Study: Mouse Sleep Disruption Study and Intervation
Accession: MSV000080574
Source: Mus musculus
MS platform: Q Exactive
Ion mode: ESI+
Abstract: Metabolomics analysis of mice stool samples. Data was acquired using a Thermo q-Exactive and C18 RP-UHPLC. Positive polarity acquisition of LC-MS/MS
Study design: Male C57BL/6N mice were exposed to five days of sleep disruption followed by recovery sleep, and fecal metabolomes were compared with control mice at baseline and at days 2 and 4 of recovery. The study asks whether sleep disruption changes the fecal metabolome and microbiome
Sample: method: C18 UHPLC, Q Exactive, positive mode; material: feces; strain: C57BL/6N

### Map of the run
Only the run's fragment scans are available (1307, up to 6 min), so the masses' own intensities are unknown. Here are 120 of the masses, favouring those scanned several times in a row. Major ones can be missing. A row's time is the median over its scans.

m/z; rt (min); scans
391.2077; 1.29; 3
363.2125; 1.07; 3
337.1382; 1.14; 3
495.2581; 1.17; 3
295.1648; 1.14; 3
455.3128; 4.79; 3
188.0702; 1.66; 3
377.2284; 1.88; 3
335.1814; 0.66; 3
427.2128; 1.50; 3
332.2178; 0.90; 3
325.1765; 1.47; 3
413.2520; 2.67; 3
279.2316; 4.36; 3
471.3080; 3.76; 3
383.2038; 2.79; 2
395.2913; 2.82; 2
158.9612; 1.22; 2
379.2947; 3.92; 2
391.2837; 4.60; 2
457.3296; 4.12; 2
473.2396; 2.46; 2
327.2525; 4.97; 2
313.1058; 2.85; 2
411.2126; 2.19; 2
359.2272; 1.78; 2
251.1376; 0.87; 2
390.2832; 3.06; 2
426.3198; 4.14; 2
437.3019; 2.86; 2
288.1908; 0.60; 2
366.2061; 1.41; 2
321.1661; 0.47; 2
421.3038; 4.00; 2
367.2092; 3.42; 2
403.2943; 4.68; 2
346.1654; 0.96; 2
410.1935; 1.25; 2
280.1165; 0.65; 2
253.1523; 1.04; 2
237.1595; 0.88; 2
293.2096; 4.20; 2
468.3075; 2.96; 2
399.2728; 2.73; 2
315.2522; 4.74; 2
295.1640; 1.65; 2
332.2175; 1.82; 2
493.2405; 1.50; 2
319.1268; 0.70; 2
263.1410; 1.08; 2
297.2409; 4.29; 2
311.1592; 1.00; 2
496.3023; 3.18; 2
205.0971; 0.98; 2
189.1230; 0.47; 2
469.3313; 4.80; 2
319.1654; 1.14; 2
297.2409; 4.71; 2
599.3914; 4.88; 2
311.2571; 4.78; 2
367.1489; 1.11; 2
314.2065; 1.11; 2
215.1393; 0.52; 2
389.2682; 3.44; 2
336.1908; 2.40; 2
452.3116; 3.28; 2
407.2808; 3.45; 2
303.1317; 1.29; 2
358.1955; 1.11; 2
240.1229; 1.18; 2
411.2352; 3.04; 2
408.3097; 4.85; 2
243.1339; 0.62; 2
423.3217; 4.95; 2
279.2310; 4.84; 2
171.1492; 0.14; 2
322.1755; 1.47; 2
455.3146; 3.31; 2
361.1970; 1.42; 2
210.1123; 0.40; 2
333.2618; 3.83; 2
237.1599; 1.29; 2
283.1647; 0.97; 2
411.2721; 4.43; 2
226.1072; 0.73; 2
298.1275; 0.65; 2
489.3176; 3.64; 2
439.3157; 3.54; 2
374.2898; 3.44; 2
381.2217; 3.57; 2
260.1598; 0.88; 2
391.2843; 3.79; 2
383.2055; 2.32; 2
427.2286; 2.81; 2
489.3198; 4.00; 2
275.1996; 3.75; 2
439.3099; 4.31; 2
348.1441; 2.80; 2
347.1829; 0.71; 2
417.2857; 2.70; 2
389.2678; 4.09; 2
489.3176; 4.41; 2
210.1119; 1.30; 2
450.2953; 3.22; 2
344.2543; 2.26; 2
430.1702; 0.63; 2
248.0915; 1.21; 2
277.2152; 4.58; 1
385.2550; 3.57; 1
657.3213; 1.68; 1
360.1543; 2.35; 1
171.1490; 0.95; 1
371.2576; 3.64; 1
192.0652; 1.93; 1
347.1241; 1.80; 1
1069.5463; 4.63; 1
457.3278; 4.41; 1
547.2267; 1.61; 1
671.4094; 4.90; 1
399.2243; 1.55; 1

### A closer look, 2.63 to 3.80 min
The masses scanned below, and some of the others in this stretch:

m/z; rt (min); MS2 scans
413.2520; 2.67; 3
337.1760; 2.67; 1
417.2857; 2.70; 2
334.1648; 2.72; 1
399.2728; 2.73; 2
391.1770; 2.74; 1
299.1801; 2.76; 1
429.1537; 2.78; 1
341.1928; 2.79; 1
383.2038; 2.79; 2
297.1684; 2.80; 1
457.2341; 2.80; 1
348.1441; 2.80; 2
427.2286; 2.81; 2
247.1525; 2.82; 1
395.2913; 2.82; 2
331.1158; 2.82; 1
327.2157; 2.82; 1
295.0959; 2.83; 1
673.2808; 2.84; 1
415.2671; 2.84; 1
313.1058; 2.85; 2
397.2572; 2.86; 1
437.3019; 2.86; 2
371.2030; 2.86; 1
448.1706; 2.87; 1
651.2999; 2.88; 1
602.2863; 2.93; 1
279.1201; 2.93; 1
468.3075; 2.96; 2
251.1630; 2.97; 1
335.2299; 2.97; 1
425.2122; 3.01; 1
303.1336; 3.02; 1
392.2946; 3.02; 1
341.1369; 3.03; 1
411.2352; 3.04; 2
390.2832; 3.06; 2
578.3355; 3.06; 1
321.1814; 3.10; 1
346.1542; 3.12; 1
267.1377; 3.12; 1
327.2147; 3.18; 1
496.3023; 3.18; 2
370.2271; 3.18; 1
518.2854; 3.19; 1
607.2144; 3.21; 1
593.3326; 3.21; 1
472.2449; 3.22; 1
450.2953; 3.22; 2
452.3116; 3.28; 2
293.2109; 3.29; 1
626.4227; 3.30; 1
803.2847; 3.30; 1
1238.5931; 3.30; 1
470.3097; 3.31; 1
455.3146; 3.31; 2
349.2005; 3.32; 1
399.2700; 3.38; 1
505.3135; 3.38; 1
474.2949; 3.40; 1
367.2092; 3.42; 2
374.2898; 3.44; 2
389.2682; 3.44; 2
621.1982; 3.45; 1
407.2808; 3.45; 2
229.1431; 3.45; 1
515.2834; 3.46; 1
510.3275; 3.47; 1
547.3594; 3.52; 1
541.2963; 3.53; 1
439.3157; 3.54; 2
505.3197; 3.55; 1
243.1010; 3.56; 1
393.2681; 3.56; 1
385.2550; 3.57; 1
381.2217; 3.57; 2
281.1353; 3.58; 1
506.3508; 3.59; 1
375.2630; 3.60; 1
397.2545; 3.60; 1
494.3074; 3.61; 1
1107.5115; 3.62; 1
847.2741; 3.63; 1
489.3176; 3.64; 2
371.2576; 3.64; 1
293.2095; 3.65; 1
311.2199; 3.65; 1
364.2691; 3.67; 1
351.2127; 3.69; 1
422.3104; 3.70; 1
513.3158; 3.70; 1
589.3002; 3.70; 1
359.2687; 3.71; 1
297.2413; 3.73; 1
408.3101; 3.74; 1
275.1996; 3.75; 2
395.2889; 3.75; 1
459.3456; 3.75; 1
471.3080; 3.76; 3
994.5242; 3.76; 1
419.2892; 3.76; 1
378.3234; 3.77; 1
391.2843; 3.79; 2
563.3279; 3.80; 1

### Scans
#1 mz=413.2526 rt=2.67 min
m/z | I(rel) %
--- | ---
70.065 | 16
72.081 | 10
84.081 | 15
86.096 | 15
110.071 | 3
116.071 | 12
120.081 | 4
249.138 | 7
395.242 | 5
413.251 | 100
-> Neutral losses: H2O to 395.242. Low-mass fragments fit 116.071 C5H10NO2+, 86.096 C5H12N+, 84.081 C5H10N+, 72.081 C4H10N+, 70.065 C4H8N+. Candidate ion formulas, none certain: C23H33N4O3+ 0.09. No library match.

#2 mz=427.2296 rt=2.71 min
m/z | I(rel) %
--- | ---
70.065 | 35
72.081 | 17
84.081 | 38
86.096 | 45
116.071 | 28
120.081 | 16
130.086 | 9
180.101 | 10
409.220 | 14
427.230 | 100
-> Neutral losses: H2O to 409.220. Low-mass fragments fit 116.071 C5H10NO2+, 86.096 C5H12N+, 84.081 C5H10N+, 72.081 C4H10N+, 70.065 C4H8N+. No formula scored well. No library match.

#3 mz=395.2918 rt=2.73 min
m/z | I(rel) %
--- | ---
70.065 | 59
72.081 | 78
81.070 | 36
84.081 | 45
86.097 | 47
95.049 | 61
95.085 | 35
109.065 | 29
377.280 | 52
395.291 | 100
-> Ion C22H39N2O4+, likely [M+H]+ of C22H38N2O4; structure open. Estimated probability 0.90.
Peaks:
- m/z 395.291 precursor
- m/z 377.280 C22H37N2O3+ loss of H2O
- m/z 109.065 C7H9O+
- m/z 95.085 C7H11+
- m/z 95.049 C6H7O+
- m/z 86.097 C5H12N+
- m/z 84.081 C5H10N+
- m/z 81.070 C6H9+
- m/z 72.081 C4H10N+
- m/z 70.065 C4H8N+

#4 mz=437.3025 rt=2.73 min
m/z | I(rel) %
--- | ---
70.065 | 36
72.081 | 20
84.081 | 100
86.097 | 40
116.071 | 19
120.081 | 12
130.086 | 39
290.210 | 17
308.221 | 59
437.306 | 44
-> Low-mass fragments fit 116.071 C5H10NO2+, 86.097 C5H12N+, 84.081 C5H10N+, 72.081 C4H10N+, 70.065 C4H8N+. Candidate ion formulas, none certain: C24H41N2O5+ 0.13. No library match.

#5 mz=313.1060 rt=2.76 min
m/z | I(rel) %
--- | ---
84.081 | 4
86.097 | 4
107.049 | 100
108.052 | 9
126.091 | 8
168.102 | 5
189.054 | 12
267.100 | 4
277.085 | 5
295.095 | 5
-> Tentative composition C18H17O5+. Another ion of the same compound would help confirm this. Estimated probability 0.87.
Peaks:
- m/z 295.095 C18H15O4+ loss of H2O
- m/z 277.085 C18H13O3+ loss of 2 H2O
- m/z 267.100 C17H15O3+ loss of CH2O2
- m/z 189.054 C11H9O3+
- m/z 107.049 C7H7O+

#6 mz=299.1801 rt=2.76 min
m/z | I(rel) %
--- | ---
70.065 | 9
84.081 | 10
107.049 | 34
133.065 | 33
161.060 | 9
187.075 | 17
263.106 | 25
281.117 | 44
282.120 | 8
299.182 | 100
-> Low-mass fragments fit 84.081 C5H10N+, 70.065 C4H8N+. No formula scored well. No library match.

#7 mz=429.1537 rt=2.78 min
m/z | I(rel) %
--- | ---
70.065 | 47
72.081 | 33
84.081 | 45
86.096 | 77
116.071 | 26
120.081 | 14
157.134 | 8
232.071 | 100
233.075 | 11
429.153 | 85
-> Low-mass fragments fit 116.071 C5H10NO2+, 86.096 C5H12N+, 84.081 C5H10N+, 72.081 C4H10N+, 70.065 C4H8N+. No formula scored well. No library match.

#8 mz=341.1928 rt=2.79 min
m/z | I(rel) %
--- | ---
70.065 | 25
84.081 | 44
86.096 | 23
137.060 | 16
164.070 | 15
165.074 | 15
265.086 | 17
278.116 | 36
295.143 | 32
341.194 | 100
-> Low-mass fragments fit 86.096 C5H12N+, 84.081 C5H10N+, 70.065 C4H8N+. No formula scored well. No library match.

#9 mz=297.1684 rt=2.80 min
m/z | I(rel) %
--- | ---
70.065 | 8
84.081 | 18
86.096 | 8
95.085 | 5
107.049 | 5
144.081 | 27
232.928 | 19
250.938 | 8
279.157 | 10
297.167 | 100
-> Neutral losses: H2O to 279.157. Low-mass fragments fit 144.081 C10H10N+, 95.085 C7H11+, 86.096 C5H12N+, 84.081 C5H10N+, 70.065 C4H8N+. No formula scored well. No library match.

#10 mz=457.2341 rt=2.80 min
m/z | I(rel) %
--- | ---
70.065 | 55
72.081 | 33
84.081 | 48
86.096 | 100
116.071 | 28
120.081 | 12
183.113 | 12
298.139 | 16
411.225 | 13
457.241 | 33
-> Candidate ion formulas, none certain: C25H33N2O6+ 0.51. If right, neutral C25H32N2O6, [M+H]+. Assuming C25H33N2O6+: assigned product ions: 411.225 C24H31N2O4+, 183.113 C9H15N2O2+, 116.071 C5H10NO2+, 86.096 C5H12N+, 84.081 C5H10N+, 72.081 C4H10N+, 70.065 C4H8N+. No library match.

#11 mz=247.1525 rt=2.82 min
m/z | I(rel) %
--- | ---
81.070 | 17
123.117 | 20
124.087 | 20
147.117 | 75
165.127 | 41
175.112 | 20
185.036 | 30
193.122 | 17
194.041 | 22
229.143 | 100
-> Ion C12H23O5+, likely [M+H]+ of C12H22O5; structure open. Estimated probability 0.82.
Peaks:
- m/z 229.143 C12H21O4+ loss of H2O
- m/z 193.122 C12H17O2+ loss of 3 H2O
- m/z 175.112 C12H15O+
- m/z 165.127 C11H17O+
- m/z 147.117 C11H15+
- m/z 123.117 C9H15+
- m/z 81.070 C6H9+

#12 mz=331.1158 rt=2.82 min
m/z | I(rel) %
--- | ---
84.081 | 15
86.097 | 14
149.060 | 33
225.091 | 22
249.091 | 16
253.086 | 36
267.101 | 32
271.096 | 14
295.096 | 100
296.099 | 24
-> Neutral losses: 2 H2O to 295.096, C2H4O2 to 271.096, CH2O2 + H2O to 267.101. Low-mass fragments fit 86.097 C5H12N+, 84.081 C5H10N+. No formula scored well. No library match.

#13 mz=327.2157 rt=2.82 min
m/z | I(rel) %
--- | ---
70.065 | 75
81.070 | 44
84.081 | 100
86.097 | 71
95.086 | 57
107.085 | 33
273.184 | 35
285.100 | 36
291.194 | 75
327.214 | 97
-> Neutral losses: 2 H2O to 291.194, 3 H2O to 273.184. Low-mass fragments fit 107.085 C8H11+, 95.086 C7H11+, 86.097 C5H12N+, 84.081 C5H10N+, 81.070 C6H9+, 70.065 C4H8N+. No formula scored well. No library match.

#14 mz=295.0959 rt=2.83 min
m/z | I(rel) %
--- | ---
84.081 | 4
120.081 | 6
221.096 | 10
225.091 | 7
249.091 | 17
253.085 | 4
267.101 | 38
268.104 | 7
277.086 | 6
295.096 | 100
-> Neutral losses: H2O to 277.086, CO to 267.101, CH2O2 to 249.091, C2H2O3 to 221.096. Low-mass fragments fit 84.081 C5H10N+. No formula scored well. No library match.

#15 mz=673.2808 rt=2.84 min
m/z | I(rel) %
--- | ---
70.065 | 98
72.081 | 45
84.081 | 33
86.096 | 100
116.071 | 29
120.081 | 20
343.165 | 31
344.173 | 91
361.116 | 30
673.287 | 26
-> Tentative composition C34H42N4NaO9+. This scan alone may not settle the call. Estimated probability 0.68.
Peaks:
- m/z 673.287 precursor
- m/z 116.071 C5H10NO2+
- m/z 86.096 C5H12N+
- m/z 84.081 C5H10N+
- m/z 72.081 C4H10N+
- m/z 70.065 C4H8N+

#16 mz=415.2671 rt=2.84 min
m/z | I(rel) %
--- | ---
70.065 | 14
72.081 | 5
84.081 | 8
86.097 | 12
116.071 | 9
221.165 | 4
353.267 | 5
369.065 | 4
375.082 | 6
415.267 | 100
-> Low-mass fragments fit 116.071 C5H10NO2+, 86.097 C5H12N+, 84.081 C5H10N+, 72.081 C4H10N+, 70.065 C4H8N+. No formula scored well. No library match.

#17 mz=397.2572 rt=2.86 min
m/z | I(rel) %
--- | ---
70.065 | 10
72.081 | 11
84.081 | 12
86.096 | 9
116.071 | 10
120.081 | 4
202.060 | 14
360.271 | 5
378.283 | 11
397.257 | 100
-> Low-mass fragments fit 116.071 C5H10NO2+, 86.096 C5H12N+, 84.081 C5H10N+, 72.081 C4H10N+, 70.065 C4H8N+. No formula scored well. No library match.

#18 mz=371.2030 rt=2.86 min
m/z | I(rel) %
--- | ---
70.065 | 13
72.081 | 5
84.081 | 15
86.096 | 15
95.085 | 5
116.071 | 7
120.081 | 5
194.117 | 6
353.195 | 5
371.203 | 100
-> Low-mass fragments fit 116.071 C5H10NO2+, 95.085 C7H11+, 86.096 C5H12N+, 84.081 C5H10N+, 72.081 C4H10N+, 70.065 C4H8N+. No formula scored well. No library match.

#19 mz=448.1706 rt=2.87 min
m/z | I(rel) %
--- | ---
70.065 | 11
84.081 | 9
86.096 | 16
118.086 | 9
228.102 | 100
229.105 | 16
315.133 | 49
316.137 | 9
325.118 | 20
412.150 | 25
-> Tentative composition C24H27NNaO6+. Another ion of the same compound would help confirm this. Estimated probability 0.76.
Peaks:
- m/z 325.118 C21H18NaO2+
- m/z 315.133 C20H20NaO2+
- m/z 228.102 C14H14NO2+
- m/z 118.086 C5H12NO2+
- m/z 86.096 C5H12N+
- m/z 84.081 C5H10N+
- m/z 70.065 C4H8N+

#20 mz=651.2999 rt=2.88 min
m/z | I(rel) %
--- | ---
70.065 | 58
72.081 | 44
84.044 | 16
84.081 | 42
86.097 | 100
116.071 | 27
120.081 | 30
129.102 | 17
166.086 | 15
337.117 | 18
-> Ion C34H43N4O9+, likely [M+H]+ of C34H42N4O9; structure open. Estimated probability 0.81.
Peaks:
- m/z 337.117 C19H17N2O4+
- m/z 166.086 C9H12NO2+
- m/z 129.102 C6H13N2O+
- m/z 116.071 C5H10NO2+
- m/z 86.097 C5H12N+
- m/z 84.081 C5H10N+
- m/z 84.044 C4H6NO+
- m/z 72.081 C4H10N+
- m/z 70.065 C4H8N+

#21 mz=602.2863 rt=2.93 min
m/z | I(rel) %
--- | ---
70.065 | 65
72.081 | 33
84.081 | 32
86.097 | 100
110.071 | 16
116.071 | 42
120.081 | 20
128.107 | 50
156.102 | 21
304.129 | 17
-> Low-mass fragments fit 116.071 C5H10NO2+, 86.097 C5H12N+, 84.081 C5H10N+, 72.081 C4H10N+, 70.065 C4H8N+. No formula scored well. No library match.

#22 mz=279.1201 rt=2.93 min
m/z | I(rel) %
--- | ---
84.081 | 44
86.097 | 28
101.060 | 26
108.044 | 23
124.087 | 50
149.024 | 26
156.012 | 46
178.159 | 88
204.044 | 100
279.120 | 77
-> Low-mass fragments fit 86.097 C5H12N+, 84.081 C5H10N+. No formula scored well. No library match.

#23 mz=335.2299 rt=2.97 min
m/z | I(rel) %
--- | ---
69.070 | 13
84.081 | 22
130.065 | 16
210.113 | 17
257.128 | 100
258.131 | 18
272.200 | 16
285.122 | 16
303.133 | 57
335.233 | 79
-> Low-mass fragments fit 130.065 C9H8N+, 84.081 C5H10N+, 69.070 C5H9+. No formula scored well. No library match.

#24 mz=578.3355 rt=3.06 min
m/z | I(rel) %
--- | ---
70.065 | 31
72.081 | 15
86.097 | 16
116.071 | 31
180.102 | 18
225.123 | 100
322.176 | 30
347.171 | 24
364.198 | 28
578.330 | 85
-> Low-mass fragments fit 116.071 C5H10NO2+, 86.097 C5H12N+, 72.081 C4H10N+, 70.065 C4H8N+. No formula scored well. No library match.

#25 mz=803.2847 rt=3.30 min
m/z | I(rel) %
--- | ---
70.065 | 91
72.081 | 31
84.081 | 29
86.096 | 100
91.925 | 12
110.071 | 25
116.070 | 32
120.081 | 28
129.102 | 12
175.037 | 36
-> Low-mass fragments fit 116.070 C5H10NO2+, 86.096 C5H12N+, 84.081 C5H10N+, 72.081 C4H10N+, 70.065 C4H8N+. No formula scored well. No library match.

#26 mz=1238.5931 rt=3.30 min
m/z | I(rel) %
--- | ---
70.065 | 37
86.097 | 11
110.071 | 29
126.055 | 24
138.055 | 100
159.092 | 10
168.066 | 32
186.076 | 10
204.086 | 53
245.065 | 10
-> Low-mass fragments fit 86.097 C5H12N+, 70.065 C4H8N+. No formula scored well. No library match.

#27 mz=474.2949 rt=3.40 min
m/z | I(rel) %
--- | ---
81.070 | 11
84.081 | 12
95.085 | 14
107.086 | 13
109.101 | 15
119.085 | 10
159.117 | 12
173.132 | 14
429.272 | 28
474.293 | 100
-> Ion C24H41N3NaO5+, likely [M+Na]+ of C24H41N3O5; structure open. Estimated probability 0.84. Likely class: Carboxylic acids and derivatives. Another ion of the same compound would help confirm this.
Peaks:
- m/z 474.293 precursor
- m/z 429.272 C23H38N2NaO4+ loss of CH3NO
- m/z 173.132 C13H17+
- m/z 159.117 C12H15+
- m/z 119.085 C9H11+
- m/z 109.101 C8H13+
- m/z 107.086 C8H11+
- m/z 95.085 C7H11+
- m/z 84.081 C5H10N+
- m/z 81.070 C6H9+

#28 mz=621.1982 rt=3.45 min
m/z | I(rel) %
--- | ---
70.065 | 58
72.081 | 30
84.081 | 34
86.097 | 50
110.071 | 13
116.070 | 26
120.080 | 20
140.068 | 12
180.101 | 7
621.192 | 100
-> Low-mass fragments fit 116.070 C5H10NO2+, 86.097 C5H12N+, 84.081 C5H10N+, 72.081 C4H10N+, 70.065 C4H8N+. Candidate ion formulas, none certain: C21H37N2O19+ 0.17. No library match.

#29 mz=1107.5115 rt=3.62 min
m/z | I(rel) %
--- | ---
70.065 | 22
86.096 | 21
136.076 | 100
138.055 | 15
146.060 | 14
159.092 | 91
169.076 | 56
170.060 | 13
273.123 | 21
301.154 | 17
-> Ion C56H71N10O14+, likely [M+H]+ of C56H70N10O14; structure open. Estimated probability 0.75.
Peaks:
- m/z 273.123 C15H17N2O3+
- m/z 170.060 C11H8NO+
- m/z 169.076 C11H9N2+
- m/z 159.092 C10H11N2+
- m/z 146.060 C9H8NO+
- m/z 138.055 C7H8NO2+
- m/z 136.076 C8H10NO+
- m/z 86.096 C5H12N+
- m/z 70.065 C4H8N+

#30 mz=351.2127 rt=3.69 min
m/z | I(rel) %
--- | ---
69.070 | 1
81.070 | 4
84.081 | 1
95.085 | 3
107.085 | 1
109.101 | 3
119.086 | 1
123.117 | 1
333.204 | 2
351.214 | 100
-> Neutral losses: H2O to 333.204. Candidate ion formulas, none certain: C15H31N2O7+ 0.53. If right, neutral C15H30N2O7, [M+H]+. Assuming C15H31N2O7+: assigned ions: 333.204 C15H29N2O6+, 123.117 C9H15+, 119.086 C9H11+, 109.101 C8H13+, 107.085 C8H11+, 95.085 C7H11+, 84.081 C5H10N+, 81.070 C6H9+, 69.070 C5H9+. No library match.

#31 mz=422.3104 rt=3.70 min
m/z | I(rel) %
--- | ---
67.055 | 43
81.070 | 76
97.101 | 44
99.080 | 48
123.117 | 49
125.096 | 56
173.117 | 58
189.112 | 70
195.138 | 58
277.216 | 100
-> Likely the lipid MG 18:1;O3 (C21H40O7, [M+NH4]+). Estimated probability 0.84.
Peaks:
- m/z 277.216 C18H29O2+
- m/z 195.138 C12H19O2+
- m/z 189.112 C9H17O4+
- m/z 173.117 C9H17O3+
- m/z 125.096 C8H13O+
- m/z 123.117 C9H15+
- m/z 99.080 C6H11O+
- m/z 97.101 C7H13+
- m/z 81.070 C6H9+
- m/z 67.055 C5H7+

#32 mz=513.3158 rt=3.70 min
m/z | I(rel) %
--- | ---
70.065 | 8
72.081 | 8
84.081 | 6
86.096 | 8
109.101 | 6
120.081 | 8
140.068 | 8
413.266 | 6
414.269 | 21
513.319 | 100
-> Low-mass fragments fit 109.101 C8H13+, 86.096 C5H12N+, 84.081 C5H10N+, 72.081 C4H10N+, 70.065 C4H8N+. No formula scored well. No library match.

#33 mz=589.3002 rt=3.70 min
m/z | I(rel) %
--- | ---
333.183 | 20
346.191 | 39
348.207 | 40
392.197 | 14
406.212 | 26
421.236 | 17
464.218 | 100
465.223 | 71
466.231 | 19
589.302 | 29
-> Ion C33H41N4O6+, likely [M+H]+ of C33H40N4O6; structure open. Estimated probability 0.83. Likely class: Tetrapyrroles and derivatives.
Possible structures for C33H40N4O6 [M+H]+ (probability):
- CC=C1C(=CC2=NC(=Cc3[nH]c(CC4NC(=O)C(CC)=C4C)c(C)c3CCC(=O)O)C(CCC(=O)O)=C2C)NC(=O)C1C (in silico) 0.10
- something else 0.90
Peaks:
- m/z 589.302 precursor
- m/z 466.231 C26H32N3O5+
- m/z 465.223 C28H33O6+
- m/z 464.218 C26H30N3O5+
- m/z 406.212 C24H28N3O3+
- m/z 392.197 C23H26N3O3+
- m/z 348.207 C22H26N3O+
- m/z 346.191 C22H24N3O+

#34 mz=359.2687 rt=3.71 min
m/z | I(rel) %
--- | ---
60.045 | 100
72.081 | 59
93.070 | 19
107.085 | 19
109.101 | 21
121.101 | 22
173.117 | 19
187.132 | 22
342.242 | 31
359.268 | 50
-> Tentative composition C22H35N2O2+. Estimated probability 0.54.
Peaks:
- m/z 359.268 precursor
- m/z 342.242 C22H32NO2+ loss of NH3
- m/z 121.101 C9H13+
- m/z 109.101 C8H13+
- m/z 107.085 C8H11+
- m/z 93.070 C7H9+
- m/z 72.081 C4H10N+
- m/z 60.045 C2H6NO+

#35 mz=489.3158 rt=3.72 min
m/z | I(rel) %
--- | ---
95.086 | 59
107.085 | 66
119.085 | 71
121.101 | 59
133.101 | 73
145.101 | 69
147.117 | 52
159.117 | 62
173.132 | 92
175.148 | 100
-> Low-mass fragments fit 173.132 C13H17+, 159.117 C12H15+, 147.117 C11H15+, 145.101 C11H13+, 133.101 C10H13+, 121.101 C9H13+, 119.085 C9H11+, 107.085 C8H11+, 95.086 C7H11+. Candidate ion formulas, none certain: C24H45N2O8+ 0.15. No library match.

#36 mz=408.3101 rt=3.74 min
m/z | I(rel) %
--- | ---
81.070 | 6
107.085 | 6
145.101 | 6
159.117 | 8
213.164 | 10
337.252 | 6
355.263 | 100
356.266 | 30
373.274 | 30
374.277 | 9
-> Tentatively 7alpha-hydroxy-3-oxo-5beta-cholan-24-oate, CC(CCC(=O)O)C1CCC2C3C(O)CC4CC(=O)CCC4(C)C3CCC12C or a related isomer (C24H38O4, [M+NH4]+). Estimated probability 0.69. Likely class: Steroids and steroid derivatives.
Peaks:
- m/z 373.274 C24H37O3+ loss of H2O + NH3
- m/z 355.263 C24H35O2+ loss of 2 H2O + NH3
- m/z 337.252 C24H33O+
- m/z 213.164 C16H21+
- m/z 159.117 C12H15+
- m/z 145.101 C11H13+
- m/z 107.085 C8H11+
- m/z 81.070 C6H9+

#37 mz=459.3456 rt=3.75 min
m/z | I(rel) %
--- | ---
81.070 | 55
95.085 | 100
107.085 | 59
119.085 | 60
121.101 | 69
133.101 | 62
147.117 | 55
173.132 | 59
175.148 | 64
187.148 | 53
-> Ion C29H47O4+, likely [M+H]+ of C29H46O4; structure open. Estimated probability 0.81. Likely class: Prenol lipids.
Peaks:
- m/z 187.148 C14H19+
- m/z 175.148 C13H19+
- m/z 173.132 C13H17+
- m/z 147.117 C11H15+
- m/z 133.101 C10H13+
- m/z 121.101 C9H13+
- m/z 119.085 C9H11+
- m/z 107.085 C8H11+
- m/z 95.085 C7H11+
- m/z 81.070 C6H9+

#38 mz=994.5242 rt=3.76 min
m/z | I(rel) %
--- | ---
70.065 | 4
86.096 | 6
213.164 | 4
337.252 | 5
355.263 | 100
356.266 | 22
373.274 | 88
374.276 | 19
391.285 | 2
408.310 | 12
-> Tentative composition C48H84NO16S2+. Another ion of the same compound would help confirm this. Estimated probability 0.89.
Peaks:
- m/z 408.310 C24H42NO4+
- m/z 373.274 C24H37O3+
- m/z 355.263 C24H35O2+
- m/z 337.252 C24H33O+
- m/z 86.096 C5H12N+
- m/z 70.065 C4H8N+

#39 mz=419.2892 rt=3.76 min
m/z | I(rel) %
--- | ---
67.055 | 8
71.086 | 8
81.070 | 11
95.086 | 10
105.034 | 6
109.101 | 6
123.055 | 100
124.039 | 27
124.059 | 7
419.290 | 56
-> Low-mass fragments fit 109.101 C8H13+, 95.086 C7H11+, 81.070 C6H9+, 71.086 C5H11+, 67.055 C5H7+. Candidate ion formulas, none certain: C24H39N2O4+ 0.44. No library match.

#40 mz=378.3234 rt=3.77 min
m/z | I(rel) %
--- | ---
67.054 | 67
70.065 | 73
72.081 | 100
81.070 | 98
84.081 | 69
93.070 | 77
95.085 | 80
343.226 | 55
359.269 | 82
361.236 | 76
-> Tentative composition C20H44NO5+. This scan alone may not settle the call. Estimated probability 0.66.
Peaks:
- m/z 95.085 C7H11+
- m/z 93.070 C7H9+
- m/z 81.070 C6H9+
- m/z 67.054 C5H7+

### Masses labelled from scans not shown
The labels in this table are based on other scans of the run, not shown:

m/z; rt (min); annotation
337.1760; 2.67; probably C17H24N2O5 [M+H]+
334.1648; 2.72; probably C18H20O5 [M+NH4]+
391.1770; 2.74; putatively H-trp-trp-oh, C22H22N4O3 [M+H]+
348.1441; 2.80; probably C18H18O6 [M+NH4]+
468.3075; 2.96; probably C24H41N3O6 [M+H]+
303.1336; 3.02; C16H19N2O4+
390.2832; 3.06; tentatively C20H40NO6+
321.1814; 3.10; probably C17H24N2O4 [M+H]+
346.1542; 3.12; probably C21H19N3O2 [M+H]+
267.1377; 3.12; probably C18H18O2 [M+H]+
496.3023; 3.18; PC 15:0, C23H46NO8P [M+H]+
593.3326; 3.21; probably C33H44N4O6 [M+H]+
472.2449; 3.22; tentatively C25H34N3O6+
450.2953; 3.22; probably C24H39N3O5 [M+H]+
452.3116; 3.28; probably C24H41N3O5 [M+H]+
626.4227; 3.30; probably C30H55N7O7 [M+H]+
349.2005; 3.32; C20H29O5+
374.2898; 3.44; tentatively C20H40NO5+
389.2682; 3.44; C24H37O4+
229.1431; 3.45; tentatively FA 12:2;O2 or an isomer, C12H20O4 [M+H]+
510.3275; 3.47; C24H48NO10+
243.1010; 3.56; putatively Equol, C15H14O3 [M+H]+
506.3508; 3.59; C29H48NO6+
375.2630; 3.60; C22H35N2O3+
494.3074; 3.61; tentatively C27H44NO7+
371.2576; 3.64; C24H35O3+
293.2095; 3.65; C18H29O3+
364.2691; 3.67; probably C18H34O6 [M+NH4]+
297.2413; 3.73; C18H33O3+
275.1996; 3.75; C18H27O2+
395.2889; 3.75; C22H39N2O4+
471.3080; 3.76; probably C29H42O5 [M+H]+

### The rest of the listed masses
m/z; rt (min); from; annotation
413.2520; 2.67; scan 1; unassigned
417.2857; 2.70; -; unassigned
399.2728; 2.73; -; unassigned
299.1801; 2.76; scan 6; unassigned
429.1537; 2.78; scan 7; unassigned
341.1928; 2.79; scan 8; unassigned
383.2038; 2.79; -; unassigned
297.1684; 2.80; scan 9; unassigned
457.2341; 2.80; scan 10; unassigned
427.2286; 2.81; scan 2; unassigned
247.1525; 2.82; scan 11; probably C12H22O5 [M+H]+
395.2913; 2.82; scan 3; probably C22H38N2O4 [M+H]+
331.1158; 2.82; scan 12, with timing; probably [M+H]+ of the molecule that gives 348.1441 (C18H18O6)
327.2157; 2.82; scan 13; unassigned
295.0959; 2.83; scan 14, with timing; probably [M+H-2H2O]+ of the molecule that gives 348.1441 (C18H18O6)
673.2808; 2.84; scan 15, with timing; probably [M+Na]+ of the molecule that gives 651.2999 (C34H42N4O9)
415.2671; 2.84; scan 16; unassigned
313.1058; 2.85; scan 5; tentatively C18H17O5+
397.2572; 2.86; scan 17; unassigned
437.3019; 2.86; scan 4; unassigned
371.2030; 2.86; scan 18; unassigned
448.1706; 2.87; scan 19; tentatively C24H27NNaO6+
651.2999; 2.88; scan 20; probably C34H42N4O9 [M+H]+
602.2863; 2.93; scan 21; unassigned
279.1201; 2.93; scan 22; unassigned
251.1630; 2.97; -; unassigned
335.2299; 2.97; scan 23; unassigned
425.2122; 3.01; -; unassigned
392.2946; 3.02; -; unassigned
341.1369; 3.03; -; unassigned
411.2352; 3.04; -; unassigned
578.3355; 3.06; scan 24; unassigned
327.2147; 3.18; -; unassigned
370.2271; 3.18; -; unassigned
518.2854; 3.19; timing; probably [M+Na]+ of the molecule that gives 496.3023 (PC 15:0)
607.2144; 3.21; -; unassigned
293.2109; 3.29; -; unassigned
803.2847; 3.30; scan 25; unassigned
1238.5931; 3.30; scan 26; unassigned
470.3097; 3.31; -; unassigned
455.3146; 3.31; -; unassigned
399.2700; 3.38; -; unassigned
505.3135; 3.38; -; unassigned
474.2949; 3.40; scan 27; probably C24H41N3O5 [M+Na]+
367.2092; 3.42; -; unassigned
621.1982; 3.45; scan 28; unassigned
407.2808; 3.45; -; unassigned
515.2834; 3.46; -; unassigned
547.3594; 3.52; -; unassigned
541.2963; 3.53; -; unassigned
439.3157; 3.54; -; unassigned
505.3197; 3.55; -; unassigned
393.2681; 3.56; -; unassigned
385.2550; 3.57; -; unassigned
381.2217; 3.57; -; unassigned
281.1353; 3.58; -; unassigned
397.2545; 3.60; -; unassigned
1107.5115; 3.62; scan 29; probably C56H70N10O14 [M+H]+
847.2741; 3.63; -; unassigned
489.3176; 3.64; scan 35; unassigned
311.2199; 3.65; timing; probably [M+H-2H2O]+ of the molecule that gives 364.2691 (C18H34O6)
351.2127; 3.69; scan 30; unassigned
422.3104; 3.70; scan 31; likely MG 18:1;O3, C21H40O7 [M+NH4]+
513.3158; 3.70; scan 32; unassigned
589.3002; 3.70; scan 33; probably C33H40N4O6 [M+H]+
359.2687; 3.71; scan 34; tentatively C22H35N2O2+
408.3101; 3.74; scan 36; tentatively 7alpha-hydroxy-3-oxo-5beta-cholan-24-oate or an isomer, C24H38O4 [M+NH4]+
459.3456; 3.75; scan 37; probably C29H46O4 [M+H]+
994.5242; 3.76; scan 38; tentatively C48H84NO16S2+
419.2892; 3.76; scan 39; unassigned
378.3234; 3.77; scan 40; tentatively C20H44NO5+
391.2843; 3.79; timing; probably [M+H]+ of the molecule that gives 408.3101 (tentatively 7alpha-hydroxy-3-oxo-5beta-cholan-24-oate or an isomer)
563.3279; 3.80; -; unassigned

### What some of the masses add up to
- At 2.80 min, 3 masses probably come from one molecule, C18H18O6: 348.1441 [M+NH4]+, 331.1158 [M+H]+ and 295.0959 [M+H-2H2O]+.
- At 2.88 min, 2 masses probably come from one molecule, C34H42N4O9: 651.2999 [M+H]+ and 673.2808 [M+Na]+.
- At 3.18 min, 2 masses probably come from one molecule, PC 15:0 (C23H46NO8P): 496.3023 [M+H]+ and 518.2854 [M+Na]+.
- At 3.67 min, 2 masses probably come from one molecule, C18H34O6: 364.2691 [M+NH4]+ and 311.2199 [M+H-2H2O]+.
- At 3.74 min, 2 masses probably come from one molecule, tentatively 7alpha-hydroxy-3-oxo-5beta-cholan-24-oate or an isomer (C24H38O4): 408.3101 [M+NH4]+ and 391.2843 [M+H]+.